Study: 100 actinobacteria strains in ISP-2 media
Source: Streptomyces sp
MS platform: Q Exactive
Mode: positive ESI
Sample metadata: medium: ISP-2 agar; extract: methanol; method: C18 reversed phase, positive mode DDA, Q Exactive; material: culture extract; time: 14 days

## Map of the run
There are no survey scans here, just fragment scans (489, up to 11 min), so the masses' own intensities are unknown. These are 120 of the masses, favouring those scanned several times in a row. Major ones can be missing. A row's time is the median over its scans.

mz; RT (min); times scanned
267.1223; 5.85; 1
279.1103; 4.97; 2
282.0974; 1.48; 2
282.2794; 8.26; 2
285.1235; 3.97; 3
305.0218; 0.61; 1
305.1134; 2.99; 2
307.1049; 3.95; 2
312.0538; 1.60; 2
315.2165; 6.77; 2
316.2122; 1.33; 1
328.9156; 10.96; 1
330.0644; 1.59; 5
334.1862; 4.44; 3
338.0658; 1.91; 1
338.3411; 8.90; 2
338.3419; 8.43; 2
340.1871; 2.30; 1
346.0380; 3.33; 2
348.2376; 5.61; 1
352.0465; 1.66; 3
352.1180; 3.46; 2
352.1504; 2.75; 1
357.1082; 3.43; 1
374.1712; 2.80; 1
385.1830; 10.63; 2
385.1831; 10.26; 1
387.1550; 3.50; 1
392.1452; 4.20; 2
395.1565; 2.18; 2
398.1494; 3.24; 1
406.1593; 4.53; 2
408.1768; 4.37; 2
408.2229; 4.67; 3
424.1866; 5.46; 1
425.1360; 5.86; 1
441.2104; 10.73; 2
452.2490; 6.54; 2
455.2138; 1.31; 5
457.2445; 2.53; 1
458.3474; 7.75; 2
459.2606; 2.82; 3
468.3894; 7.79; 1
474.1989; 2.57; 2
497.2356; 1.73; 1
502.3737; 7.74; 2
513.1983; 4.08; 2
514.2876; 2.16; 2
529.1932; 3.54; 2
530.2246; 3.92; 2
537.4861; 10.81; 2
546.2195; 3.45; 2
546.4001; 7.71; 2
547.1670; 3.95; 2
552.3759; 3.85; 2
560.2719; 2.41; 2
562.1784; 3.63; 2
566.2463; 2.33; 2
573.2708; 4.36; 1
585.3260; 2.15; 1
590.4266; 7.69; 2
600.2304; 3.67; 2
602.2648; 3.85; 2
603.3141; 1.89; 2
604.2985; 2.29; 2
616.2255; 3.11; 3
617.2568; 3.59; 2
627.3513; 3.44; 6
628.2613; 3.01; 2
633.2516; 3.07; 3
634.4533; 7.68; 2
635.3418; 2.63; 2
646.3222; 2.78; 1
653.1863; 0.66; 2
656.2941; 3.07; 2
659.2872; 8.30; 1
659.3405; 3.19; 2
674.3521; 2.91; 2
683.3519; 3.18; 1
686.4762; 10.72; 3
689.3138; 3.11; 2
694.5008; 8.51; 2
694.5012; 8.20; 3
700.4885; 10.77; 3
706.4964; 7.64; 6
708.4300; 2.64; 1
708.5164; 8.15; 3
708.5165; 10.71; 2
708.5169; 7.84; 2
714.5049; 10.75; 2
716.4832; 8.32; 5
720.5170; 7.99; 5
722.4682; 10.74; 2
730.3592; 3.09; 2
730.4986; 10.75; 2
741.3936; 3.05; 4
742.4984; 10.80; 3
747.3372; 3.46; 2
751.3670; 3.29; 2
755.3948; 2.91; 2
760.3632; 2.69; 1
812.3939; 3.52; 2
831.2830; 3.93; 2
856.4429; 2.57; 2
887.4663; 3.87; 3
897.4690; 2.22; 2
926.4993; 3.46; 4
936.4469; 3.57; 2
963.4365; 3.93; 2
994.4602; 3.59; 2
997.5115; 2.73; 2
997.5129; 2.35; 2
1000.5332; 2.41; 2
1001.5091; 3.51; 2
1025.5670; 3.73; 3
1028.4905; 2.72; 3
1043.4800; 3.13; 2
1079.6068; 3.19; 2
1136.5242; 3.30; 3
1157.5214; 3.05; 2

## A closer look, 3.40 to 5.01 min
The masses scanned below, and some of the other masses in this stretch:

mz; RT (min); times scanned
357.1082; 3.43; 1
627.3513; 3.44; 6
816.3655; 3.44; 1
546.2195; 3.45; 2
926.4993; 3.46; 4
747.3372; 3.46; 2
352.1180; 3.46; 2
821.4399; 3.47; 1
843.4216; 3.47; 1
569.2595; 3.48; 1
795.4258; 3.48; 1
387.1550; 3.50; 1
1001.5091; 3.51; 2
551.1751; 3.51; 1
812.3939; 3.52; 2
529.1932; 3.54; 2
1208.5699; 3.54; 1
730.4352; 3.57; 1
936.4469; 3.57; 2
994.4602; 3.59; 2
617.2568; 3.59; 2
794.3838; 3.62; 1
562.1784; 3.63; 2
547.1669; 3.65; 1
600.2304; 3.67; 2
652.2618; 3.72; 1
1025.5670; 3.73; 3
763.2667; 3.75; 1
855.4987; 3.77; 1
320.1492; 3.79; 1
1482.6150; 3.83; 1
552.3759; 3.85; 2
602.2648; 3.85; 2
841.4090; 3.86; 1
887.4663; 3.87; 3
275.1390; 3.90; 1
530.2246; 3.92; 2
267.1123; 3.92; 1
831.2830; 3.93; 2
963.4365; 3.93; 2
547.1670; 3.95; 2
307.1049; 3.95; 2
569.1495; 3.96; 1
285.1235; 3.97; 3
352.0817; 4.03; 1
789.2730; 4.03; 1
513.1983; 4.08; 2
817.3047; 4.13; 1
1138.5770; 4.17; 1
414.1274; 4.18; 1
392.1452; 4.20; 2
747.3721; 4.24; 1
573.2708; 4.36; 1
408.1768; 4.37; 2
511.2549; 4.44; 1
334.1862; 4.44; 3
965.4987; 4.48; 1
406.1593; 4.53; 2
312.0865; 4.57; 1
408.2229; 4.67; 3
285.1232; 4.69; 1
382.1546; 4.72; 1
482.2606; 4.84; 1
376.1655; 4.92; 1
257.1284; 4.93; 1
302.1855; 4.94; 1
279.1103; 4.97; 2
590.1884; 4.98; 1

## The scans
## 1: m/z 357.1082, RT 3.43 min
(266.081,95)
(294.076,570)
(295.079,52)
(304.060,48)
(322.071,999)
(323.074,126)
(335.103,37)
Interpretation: Likely formula C18H13NO6 ([M+NH4]+, ion C18H17N2O6+). (p = 0.73).
Peak assignments: 266.081 C16H12NO3+ (loss of C2H5NO3); 294.076 C17H12NO4+ (loss of CH5NO2); 304.060 C18H10NO4+ (loss of 2 H2O + NH3); 322.071 C18H12NO5+ (loss of H2O + NH3)

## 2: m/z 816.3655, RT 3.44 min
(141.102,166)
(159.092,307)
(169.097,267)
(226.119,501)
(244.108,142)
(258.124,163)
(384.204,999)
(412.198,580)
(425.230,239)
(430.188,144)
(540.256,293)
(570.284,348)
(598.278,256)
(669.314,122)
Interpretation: Fragments with one fitting formula: 159.092 C10H11N2+.

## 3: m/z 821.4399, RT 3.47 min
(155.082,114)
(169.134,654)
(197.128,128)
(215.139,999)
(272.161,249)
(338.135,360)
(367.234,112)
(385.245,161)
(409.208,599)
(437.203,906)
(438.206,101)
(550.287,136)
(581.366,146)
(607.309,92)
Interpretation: Likely formula C38H60N8O12 ([M+H]+, ion C38H61N8O12+). (p = 0.93). Class: Polypeptides.
Candidates for C38H60N8O12 [M+H]+, with the chance of each: CC(C)CC(NC(=O)C(NC(=O)C1CCCN1C(=O)C(CCC(=O)O)NC(=O)C1CCC(=O)N1)C(C)C)C(=O)NCC(=O)N1CCCC1C(=O)NC(C(=O)O)C(C)C (in silico), p=20%; none of these, p=80%
Peak assignments: 155.082 C7H11N2O2+; 169.134 C9H17N2O+; 197.128 C10H17N2O2+; 215.139 C10H19N2O3+

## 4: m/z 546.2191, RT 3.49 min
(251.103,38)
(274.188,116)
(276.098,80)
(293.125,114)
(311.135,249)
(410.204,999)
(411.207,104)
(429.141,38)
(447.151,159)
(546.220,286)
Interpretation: Likely formula C25H31N5O9 ([M+H]+, ion C25H32N5O9+). (p = 0.98). Class: Carboxylic acids and derivatives.
Candidates for C25H31N5O9 [M+H]+, with the chance of each: CC(C)C(NC(=O)C(CCCNC(=N)NC(=O)c1cccc(O)c1O)NC(=O)c1cccc(O)c1O)C(=O)O (in silico), p=16%; none of these, p=84%
Peak assignments: 274.188 C11H24N5O3+; 276.098 C13H14N3O4+; 410.204 C18H28N5O6+; 447.151 C20H23N4O8+ (loss of C5H9NO); 546.220 precursor

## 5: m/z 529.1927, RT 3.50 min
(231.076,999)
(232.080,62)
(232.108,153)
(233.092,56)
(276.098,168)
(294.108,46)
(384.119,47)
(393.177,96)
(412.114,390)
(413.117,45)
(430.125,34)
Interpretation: Ion formula C25H29N4O9+; adduct and structure open. This ion alone may not settle the call. (p = 0.96).
Peak assignments: 231.076 C12H11N2O3+; 232.108 C12H14N3O2+; 233.092 C12H13N2O3+; 276.098 C13H14N3O4+; 294.108 C13H16N3O5+; 384.119 C19H18N3O6+; 393.177 C18H25N4O6+; 412.114 C20H18N3O7+

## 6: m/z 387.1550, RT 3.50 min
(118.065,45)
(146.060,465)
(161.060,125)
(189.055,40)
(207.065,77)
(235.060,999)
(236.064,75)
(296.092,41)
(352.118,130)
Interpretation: Ion formula probably C20H23N2O6+. (p = 0.64).
Peak assignments: 118.065 C8H8N+; 146.060 C9H8NO+; 161.060 C10H9O2+; 207.065 C11H11O4+; 235.060 C12H11O5+; 296.092 C17H14NO4+ (loss of C3H9NO2); 352.118 C20H18NO5+ (loss of H2O + NH3)

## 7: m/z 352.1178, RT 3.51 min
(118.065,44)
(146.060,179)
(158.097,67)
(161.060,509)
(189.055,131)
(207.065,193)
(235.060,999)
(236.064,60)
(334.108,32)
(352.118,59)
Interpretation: Likely formula C20H17NO5 ([M+H]+, ion C20H18NO5+). (p = 0.98).
Peak assignments: 118.065 C8H8N+; 146.060 C9H8NO+; 158.097 C11H12N+; 161.060 C10H9O2+; 189.055 C11H9O3+; 207.065 C11H11O4+; 235.060 C12H11O5+; 352.118 precursor

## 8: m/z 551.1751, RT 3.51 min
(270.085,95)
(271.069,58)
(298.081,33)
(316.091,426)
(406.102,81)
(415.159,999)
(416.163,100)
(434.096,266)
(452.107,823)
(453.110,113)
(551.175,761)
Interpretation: Ion formula C25H28N4NaO9+; adduct and structure open. This ion alone may not settle the call. (p = 0.95).
Peak assignments: 270.085 C12H13N3NaO3+; 271.069 C12H12N2NaO4+; 316.091 C13H15N3NaO5+; 551.175 precursor

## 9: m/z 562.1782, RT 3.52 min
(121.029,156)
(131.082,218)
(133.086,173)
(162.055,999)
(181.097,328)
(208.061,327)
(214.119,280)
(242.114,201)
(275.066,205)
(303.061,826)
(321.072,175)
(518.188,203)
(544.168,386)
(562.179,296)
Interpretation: Mass differences fit H2O to 544.168, CO2 to 518.188. Fragments with one fitting formula: 133.086 C6H13O3+, 131.082 C5H11N2O2+. Ranked ion formulas (unconfirmed): C22H33N3O12P+ 0.25; C27H29N3NaO9+ 0.09.

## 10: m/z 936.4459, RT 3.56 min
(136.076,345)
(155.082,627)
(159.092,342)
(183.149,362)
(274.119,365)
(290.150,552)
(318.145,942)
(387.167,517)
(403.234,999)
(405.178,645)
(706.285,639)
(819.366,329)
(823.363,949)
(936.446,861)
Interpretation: Fragments with one fitting formula: 159.092 C10H11N2+, 155.082 C7H11N2O2+, 136.076 C8H10NO+.

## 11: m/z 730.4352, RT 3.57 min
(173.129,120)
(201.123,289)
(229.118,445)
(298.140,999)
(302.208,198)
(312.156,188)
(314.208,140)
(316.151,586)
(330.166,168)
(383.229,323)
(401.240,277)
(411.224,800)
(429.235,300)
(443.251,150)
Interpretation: Ion formula probably C33H60N7O11+. (p = 0.82).
Peak assignments: 173.129 C8H17N2O2+; 201.123 C9H17N2O3+

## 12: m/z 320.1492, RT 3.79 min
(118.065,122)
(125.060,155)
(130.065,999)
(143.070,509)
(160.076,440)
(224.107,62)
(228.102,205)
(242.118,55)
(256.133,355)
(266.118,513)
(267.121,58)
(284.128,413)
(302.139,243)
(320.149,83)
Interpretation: Likely formula C17H21NO5 ([M+H]+, ion C17H22NO5+). (p = 0.97).
Peak assignments: 118.065 C8H8N+; 125.060 C7H9O2+; 130.065 C9H8N+; 143.070 C7H11O3+; 160.076 C10H10NO+; 224.107 C15H14NO+; 228.102 C14H14NO2+ (loss of C3H8O3); 242.118 C15H16NO2+ (loss of C2H6O3); 256.133 C16H18NO2+ (loss of CH2O2 + H2O); 266.118 C17H16NO2+ (loss of 3 H2O); 284.128 C17H18NO3+ (loss of 2 H2O); 302.139 C17H20NO4+ (loss of H2O); 320.149 precursor

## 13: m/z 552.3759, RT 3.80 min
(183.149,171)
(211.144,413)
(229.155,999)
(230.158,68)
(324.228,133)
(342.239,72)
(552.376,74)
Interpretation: Likely formula C28H49N5O6 ([M+H]+, ion C28H50N5O6+). (p = 0.98). Class: Carboxylic acids and derivatives.
Candidates for C28H49N5O6 [M+H]+, with the chance of each: CC(C)CC(N)C(=O)N1CCCC1C(=O)NC(CC(C)C)C(=O)N1CCCC1C(=O)NC(CC(C)C)C(=O)O, p=33%; CCC(C)C(N)C(=O)N1CCCC1C(=O)NC(C(=O)N1CCCC1C(=O)NC(C(=O)O)C(C)CC)C(C)CC (in silico), p=10%; none of these, p=57%
Peak assignments: 183.149 C10H19N2O+; 211.144 C11H19N2O2+; 229.155 C11H21N2O3+; 324.228 C17H30N3O3+; 342.239 C17H32N3O4+; 552.376 precursor

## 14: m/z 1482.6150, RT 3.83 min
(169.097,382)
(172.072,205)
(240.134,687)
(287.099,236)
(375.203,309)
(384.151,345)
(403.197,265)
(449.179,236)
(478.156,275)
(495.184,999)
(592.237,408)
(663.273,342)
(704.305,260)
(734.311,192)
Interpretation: Fragments with one fitting formula: 172.072 C6H10N3O3+.

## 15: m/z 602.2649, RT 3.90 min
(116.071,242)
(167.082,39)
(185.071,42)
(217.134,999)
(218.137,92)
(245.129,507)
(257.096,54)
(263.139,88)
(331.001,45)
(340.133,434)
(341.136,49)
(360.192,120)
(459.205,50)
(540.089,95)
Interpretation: Likely formula C29H39N5O7S ([M+H]+, ion C29H40N5O7S+). (p = 0.97).
Candidates for C29H39N5O7S [M+H]+, with the chance of each: CSCCC(NC(=O)C1CCC(=O)N1)C(=O)N1CCCC1C(=O)NC(Cc1ccccc1)C(=O)N1CCCC1C(=O)O (in silico), p=22%; none of these, p=78%
Peak assignments: 116.071 C5H10NO2+; 217.134 C13H17N2O+; 245.129 C14H17N2O2+; 263.139 C14H19N2O3+; 340.133 C15H22N3O4S+; 459.205 C23H31N4O4S+

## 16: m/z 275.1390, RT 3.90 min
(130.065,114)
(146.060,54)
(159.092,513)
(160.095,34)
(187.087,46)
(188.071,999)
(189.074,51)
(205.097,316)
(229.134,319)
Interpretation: Likely formula C15H18N2O3 ([M+H]+, ion C15H19N2O3+). (p = 0.99). Class: Carboxylic acids and derivatives.
Candidates for C15H18N2O3 [M+H]+, with the chance of each: 3-(1H-indol-3-yl)-2-(2-methylpropanamido)propanoic acid, CC(C)C(=O)NC(Cc1c[nH]c2ccccc12)C(=O)O, p=7%; C4:0 N-Acyl Tryptophan, CCCC(=O)NC(Cc1c[nH]c2ccccc12)C(=O)O (in silico), p=5%; none of these, p=88%
Peak assignments: 130.065 C9H8N+; 146.060 C9H8NO+; 159.092 C10H11N2+; 187.087 C11H11N2O+ (loss of C4H8O2); 188.071 C11H10NO2+ (loss of C4H9NO); 205.097 C11H13N2O2+ (loss of C4H6O); 229.134 C14H17N2O+ (loss of CH2O2)

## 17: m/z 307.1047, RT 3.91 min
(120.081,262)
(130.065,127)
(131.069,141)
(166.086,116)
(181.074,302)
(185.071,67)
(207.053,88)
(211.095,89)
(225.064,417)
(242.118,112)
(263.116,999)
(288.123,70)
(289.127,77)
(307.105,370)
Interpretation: Likely formula C16H16N2O3 ([M+Na]+, ion C16H16N2NaO3+). (p = 0.91).
Candidates for C16H16N2O3 [M+Na]+, with the chance of each: CC(C)=CC(=O)NC(=Cc1c[nH]c2ccccc12)C(=O)O, p=36%; none of these, p=64%
Peak assignments: 120.081 C8H10N+; 130.065 C9H8N+; 166.086 C9H12NO2+; 181.074 C10H10N2Na+; 185.071 C11H9N2O+; 207.053 C11H8N2NaO+; 225.064 C11H10N2NaO2+ (loss of C5H6O); 242.118 C15H16NO2+ (loss of CNNaO); 263.116 C15H16N2NaO+ (loss of CO2); 307.105 precursor

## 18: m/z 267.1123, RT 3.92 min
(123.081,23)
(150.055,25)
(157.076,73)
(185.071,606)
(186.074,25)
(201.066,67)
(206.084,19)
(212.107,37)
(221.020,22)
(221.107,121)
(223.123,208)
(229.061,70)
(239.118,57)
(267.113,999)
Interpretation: Ion formula C16H15N2O2+; adduct and structure open. (p = 1.00).
Peak assignments: 150.055 C8H8NO2+; 157.076 C10H9N2+; 185.071 C11H9N2O+ (loss of C5H6O); 201.066 C11H9N2O2+ (loss of C5H6); 212.107 C14H14NO+ (loss of C2HNO); 221.107 C15H13N2+ (loss of CH2O2); 223.123 C15H15N2+ (loss of CO2); 239.118 C15H15N2O+ (loss of CO); 267.113 precursor

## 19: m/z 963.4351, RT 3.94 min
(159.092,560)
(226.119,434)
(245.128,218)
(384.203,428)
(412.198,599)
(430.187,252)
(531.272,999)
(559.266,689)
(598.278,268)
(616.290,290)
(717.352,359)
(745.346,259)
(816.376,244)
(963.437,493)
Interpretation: Fragments with one fitting formula: 159.092 C10H11N2+.

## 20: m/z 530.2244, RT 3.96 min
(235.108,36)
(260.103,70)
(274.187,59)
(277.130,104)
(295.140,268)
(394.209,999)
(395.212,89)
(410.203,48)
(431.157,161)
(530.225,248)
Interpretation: No confident match or formula.

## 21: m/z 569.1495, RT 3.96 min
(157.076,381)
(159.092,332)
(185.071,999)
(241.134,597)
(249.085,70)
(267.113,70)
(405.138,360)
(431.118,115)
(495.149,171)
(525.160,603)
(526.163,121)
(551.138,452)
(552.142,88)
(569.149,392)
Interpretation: Formula only (level 4): C31H17FN8O3, [M+H]+.
Peak assignments: 495.149 C29H16FN8+ (loss of C2H2O3); 525.160 C30H18FN8O+ (loss of CO2); 551.138 C31H16FN8O2+ (loss of H2O); 569.149 precursor

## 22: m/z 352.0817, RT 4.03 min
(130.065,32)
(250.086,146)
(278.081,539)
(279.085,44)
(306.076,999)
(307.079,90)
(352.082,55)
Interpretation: Ion formula probably C19H14NO6+. (p = 0.87).
Peak assignments: 250.086 C16H12NO2+; 278.081 C17H12NO3+ (loss of C2H2O3); 306.076 C18H12NO4+ (loss of CH2O2); 352.082 precursor

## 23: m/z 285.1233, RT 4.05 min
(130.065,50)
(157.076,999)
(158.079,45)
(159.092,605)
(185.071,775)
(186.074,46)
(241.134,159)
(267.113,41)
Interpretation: Elutes with scan 17, and the two masses fit one molecule, C16H16N2O3, as [M+Na]+ there and [M+H]+ here. That would make the ion C16H17N2O3+.
Candidates for C16H16N2O3 [M+H]+, with the chance of each: CC(C)=CC(=O)NC(=Cc1c[nH]c2ccccc12)C(=O)O, p=30%; none of these, p=70%
Peak assignments: 130.065 C9H8N+; 157.076 C10H9N2+; 159.092 C10H11N2+; 185.071 C11H9N2O+; 241.134 C15H17N2O+ (loss of CO2); 267.113 C16H15N2O2+ (loss of H2O)

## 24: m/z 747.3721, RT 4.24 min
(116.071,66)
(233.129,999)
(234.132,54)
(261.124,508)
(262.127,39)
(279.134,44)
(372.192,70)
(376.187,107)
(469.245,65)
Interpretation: Likely formula C39H50N6O9 ([M+H]+, ion C39H51N6O9+). (p = 0.95). Class: Polypeptides.
Peak assignments: 116.071 C5H10NO2+; 233.129 C13H17N2O2+; 261.124 C14H17N2O3+; 372.192 C20H26N3O4+; 376.187 C19H26N3O5+

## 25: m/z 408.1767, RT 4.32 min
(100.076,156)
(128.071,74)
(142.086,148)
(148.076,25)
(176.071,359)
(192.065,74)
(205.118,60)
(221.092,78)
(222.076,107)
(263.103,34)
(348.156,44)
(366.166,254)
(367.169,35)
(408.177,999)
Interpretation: Likely formula C19H25N3O7 ([M+H]+, ion C19H26N3O7+). (p = 0.97). Class: Carboxylic acids and derivatives.
Candidates for C19H25N3O7 [M+H]+, with the chance of each: CC(=O)N(O)CCCCC(NC(=O)C1N=C(c2ccccc2O)OC1C)C(=O)O (in silico), p=21%; none of these, p=79%
Peak assignments: 100.076 C5H10NO+; 128.071 C6H10NO2+; 142.086 C7H12NO2+; 148.076 C9H10NO+; 176.071 C10H10NO2+; 192.065 C10H10NO3+; 205.118 C8H17N2O4+; 221.092 C11H13N2O3+; 222.076 C11H12NO4+; 263.103 C13H15N2O4+; 348.156 C17H22N3O5+ (loss of C2H4O2); 366.166 C17H24N3O6+ (loss of C2H2O); 408.177 precursor

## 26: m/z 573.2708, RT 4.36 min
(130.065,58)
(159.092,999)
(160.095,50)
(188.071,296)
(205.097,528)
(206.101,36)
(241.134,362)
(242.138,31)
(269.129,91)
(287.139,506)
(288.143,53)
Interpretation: Likely formula C16H18N2O3 ([2M+H]+, ion C32H37N4O6+). (p = 0.87). Class: Carboxylic acids and derivatives. This ion alone may not settle the call.
Peak assignments: 130.065 C9H8N+; 159.092 C10H11N2+; 188.071 C11H10NO2+; 205.097 C11H13N2O2+; 241.134 C15H17N2O+; 269.129 C16H17N2O2+; 287.139 C16H19N2O3+

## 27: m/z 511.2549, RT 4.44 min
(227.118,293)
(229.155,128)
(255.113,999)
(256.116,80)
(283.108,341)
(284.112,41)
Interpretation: Likely formula C27H34N4O6 ([M+H]+, ion C27H35N4O6+). (p = 0.95).
Peak assignments: 227.118 C14H15N2O+; 229.155 C11H21N2O3+; 255.113 C15H15N2O2+; 283.108 C16H15N2O3+

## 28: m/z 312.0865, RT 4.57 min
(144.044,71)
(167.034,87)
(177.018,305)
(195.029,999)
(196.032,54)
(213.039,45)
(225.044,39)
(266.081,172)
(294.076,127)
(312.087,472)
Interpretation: Likely formula C17H13NO5 ([M+H]+, ion C17H14NO5+). (p = 0.93).
Peak assignments: 144.044 C9H6NO+; 167.034 C8H7O4+; 177.018 C9H5O4+; 195.029 C9H7O5+; 266.081 C16H12NO3+ (loss of CH2O2); 294.076 C17H12NO4+ (loss of H2O); 312.087 precursor

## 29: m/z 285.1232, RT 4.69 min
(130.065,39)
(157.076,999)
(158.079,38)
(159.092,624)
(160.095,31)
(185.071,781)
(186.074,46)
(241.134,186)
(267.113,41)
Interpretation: Likely formula C16H16N2O3 ([M+H]+, ion C16H17N2O3+). (p = 0.87).
Candidates for C16H16N2O3 [M+H]+, with the chance of each: CC(C)=CC(=O)NC(=Cc1c[nH]c2ccccc12)C(=O)O, p=18%; none of these, p=82%
Peak assignments: 157.076 C10H9N2+; 159.092 C10H11N2+; 185.071 C11H9N2O+; 241.134 C15H17N2O+ (loss of CO2); 267.113 C16H15N2O2+ (loss of H2O)

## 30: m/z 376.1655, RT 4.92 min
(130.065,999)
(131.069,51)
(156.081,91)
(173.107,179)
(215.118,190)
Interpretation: Likely formula C22H21N3O3 ([M+H]+, ion C22H22N3O3+). (p = 0.80).
Candidates for C22H21N3O3 [M+H]+, with the chance of each: O=C(Cc1c[nH]c2ccccc12)NC(CCc1c[nH]c2ccccc12)C(=O)O, p=25%; none of these, p=75%
Peak assignments: 130.065 C9H8N+; 156.081 C11H10N+; 173.107 C11H13N2+; 215.118 C13H15N2O+

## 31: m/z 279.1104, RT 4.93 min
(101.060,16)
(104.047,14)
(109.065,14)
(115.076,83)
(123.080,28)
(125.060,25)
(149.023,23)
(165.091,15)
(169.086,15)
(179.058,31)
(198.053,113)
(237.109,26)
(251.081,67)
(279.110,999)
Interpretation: Likely formula C15H16N2O2 ([M+Na]+, ion C15H16N2NaO2+). This ion alone may not settle the call. (p = 0.90).
Peak assignments: 101.060 C5H9O2+; 104.047 C5H7NNa+; 109.065 C7H9O+; 115.076 C6H11O2+; 123.080 C8H11O+; 125.060 C7H9O2+; 165.091 C10H13O2+; 169.086 C10H12NNa+•; 179.058 C10H8N2Na+; 198.053 C10H9NNaO2+ (loss of C5H7N); 279.110 precursor

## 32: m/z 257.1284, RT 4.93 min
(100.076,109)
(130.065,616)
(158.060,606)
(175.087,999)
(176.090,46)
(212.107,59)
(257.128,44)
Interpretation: Appears at about the same time as scan 31, and together they fit one molecule, C15H16N2O2, as [M+Na]+ there and [M+H]+ here. That would make the ion C15H17N2O2+.
Peak assignments: 100.076 C5H10NO+; 130.065 C9H8N+; 158.060 C10H8NO+ (loss of C5H9NO); 175.087 C10H11N2O+ (loss of C5H6O); 212.107 C14H14NO+ (loss of CH3NO); 257.128 precursor

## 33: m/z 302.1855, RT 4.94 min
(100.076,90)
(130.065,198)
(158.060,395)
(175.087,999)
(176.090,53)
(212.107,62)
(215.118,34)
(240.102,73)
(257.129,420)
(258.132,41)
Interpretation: Mass differences fit C2H7N to 257.129. Ranked ion formulas (unconfirmed): C17H24N3O2+ 0.71. If right, neutral C17H23N3O2, [M+H]+. Under C17H24N3O2+: peaks explained: 257.129 C15H17N2O2+, 212.107 C14H14NO+, 175.087 C10H11N2O+, 158.060 C10H8NO+, 130.065 C9H8N+, 100.076 C5H10NO+.

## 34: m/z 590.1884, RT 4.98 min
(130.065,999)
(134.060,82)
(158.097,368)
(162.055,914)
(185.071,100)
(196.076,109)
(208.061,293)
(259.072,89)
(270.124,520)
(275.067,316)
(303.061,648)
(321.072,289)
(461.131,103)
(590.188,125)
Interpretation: Fragments with one fitting formula: 158.097 C11H12N+, 130.065 C9H8N+.

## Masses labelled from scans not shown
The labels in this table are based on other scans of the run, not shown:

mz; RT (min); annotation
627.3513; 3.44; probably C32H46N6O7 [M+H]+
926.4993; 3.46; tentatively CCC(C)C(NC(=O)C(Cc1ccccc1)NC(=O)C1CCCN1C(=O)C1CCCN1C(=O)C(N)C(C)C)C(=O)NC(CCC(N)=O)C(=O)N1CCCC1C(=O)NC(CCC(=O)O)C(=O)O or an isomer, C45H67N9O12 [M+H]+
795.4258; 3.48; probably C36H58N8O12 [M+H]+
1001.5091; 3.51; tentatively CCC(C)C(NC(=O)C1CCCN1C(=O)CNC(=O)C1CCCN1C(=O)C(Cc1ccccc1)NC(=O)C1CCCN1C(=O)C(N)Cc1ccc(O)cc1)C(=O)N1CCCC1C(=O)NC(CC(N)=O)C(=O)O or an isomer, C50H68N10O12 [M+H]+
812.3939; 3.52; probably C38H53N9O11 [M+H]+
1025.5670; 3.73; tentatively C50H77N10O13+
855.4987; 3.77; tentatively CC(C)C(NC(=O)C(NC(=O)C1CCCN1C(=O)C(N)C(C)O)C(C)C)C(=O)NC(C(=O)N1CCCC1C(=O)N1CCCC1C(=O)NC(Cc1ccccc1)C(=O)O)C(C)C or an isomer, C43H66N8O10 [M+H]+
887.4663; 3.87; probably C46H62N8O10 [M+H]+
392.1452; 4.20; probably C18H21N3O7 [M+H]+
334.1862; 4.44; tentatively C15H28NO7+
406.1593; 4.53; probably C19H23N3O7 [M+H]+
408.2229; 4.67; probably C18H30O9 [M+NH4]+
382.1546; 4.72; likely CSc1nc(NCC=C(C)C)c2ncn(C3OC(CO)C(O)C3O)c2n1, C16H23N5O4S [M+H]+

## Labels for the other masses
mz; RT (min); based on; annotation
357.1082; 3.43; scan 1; probably C18H13NO6 [M+NH4]+
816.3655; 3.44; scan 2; unknown
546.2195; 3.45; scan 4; probably C25H31N5O9 [M+H]+
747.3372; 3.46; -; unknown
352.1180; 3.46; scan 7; probably C20H17NO5 [M+H]+
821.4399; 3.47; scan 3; probably C38H60N8O12 [M+H]+
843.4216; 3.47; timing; probably [M+Na]+ of the molecule that gives 821.4399 (C38H60N8O12)
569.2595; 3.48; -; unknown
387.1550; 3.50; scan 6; tentatively C20H23N2O6+
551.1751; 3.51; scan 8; probably C25H28N4NaO9+
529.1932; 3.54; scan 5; probably C25H29N4O9+
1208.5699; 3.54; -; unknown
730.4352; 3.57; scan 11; tentatively C33H60N7O11+
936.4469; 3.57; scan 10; unknown
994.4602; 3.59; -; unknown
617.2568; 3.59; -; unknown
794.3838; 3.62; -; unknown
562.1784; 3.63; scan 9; unknown
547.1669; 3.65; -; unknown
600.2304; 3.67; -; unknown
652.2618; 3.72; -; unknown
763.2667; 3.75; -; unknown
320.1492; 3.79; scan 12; probably C17H21NO5 [M+H]+
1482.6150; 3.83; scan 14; unknown
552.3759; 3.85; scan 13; probably C28H49N5O6 [M+H]+
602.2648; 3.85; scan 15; probably C29H39N5O7S [M+H]+
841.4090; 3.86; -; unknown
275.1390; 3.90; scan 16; probably C15H18N2O3 [M+H]+
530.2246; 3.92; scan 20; unknown
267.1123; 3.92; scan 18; C16H15N2O2+
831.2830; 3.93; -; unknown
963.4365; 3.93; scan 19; unknown
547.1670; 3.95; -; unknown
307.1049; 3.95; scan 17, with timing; probably [M+Na]+ of the molecule that gives 285.1235 (C16H16N2O3)
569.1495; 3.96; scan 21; probably C31H17FN8O3 [M+H]+
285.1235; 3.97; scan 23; probably C16H16N2O3 [M+H]+
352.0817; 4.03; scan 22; tentatively C19H14NO6+
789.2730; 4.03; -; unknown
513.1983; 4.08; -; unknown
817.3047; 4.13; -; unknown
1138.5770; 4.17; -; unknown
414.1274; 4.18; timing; probably [M+Na]+ of the molecule that gives 392.1452 (C18H21N3O7)
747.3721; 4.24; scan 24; probably C39H50N6O9 [M+H]+
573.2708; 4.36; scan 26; probably C16H18N2O3 [2M+H]+
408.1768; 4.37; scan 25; probably C19H25N3O7 [M+H]+
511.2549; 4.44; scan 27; probably C27H34N4O6 [M+H]+
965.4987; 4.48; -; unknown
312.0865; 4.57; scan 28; probably C17H13NO5 [M+H]+
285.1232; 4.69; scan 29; probably C16H16N2O3 [M+H]+
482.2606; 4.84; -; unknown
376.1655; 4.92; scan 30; probably C22H21N3O3 [M+H]+
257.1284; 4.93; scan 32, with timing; probably [M+H]+ of the molecule that gives 279.1103 (C15H16N2O2)
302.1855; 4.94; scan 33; unknown
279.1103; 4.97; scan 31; probably C15H16N2O2 [M+Na]+
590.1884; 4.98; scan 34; unknown

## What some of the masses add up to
- At 3.47 min, 2 masses probably come from one molecule, C38H60N8O12: 821.4399 [M+H]+ and 843.4216 [M+Na]+.
- At 3.97 min, 2 masses probably come from one molecule, C16H16N2O3: 285.1235 [M+H]+ and 307.1049 [M+Na]+.
- At 4.20 min, 2 masses probably come from one molecule, C18H21N3O7: 392.1452 [M+H]+ and 414.1274 [M+Na]+.
- At 4.97 min, 2 masses probably come from one molecule, C15H16N2O2: 279.1103 [M+Na]+ and 257.1284 [M+H]+.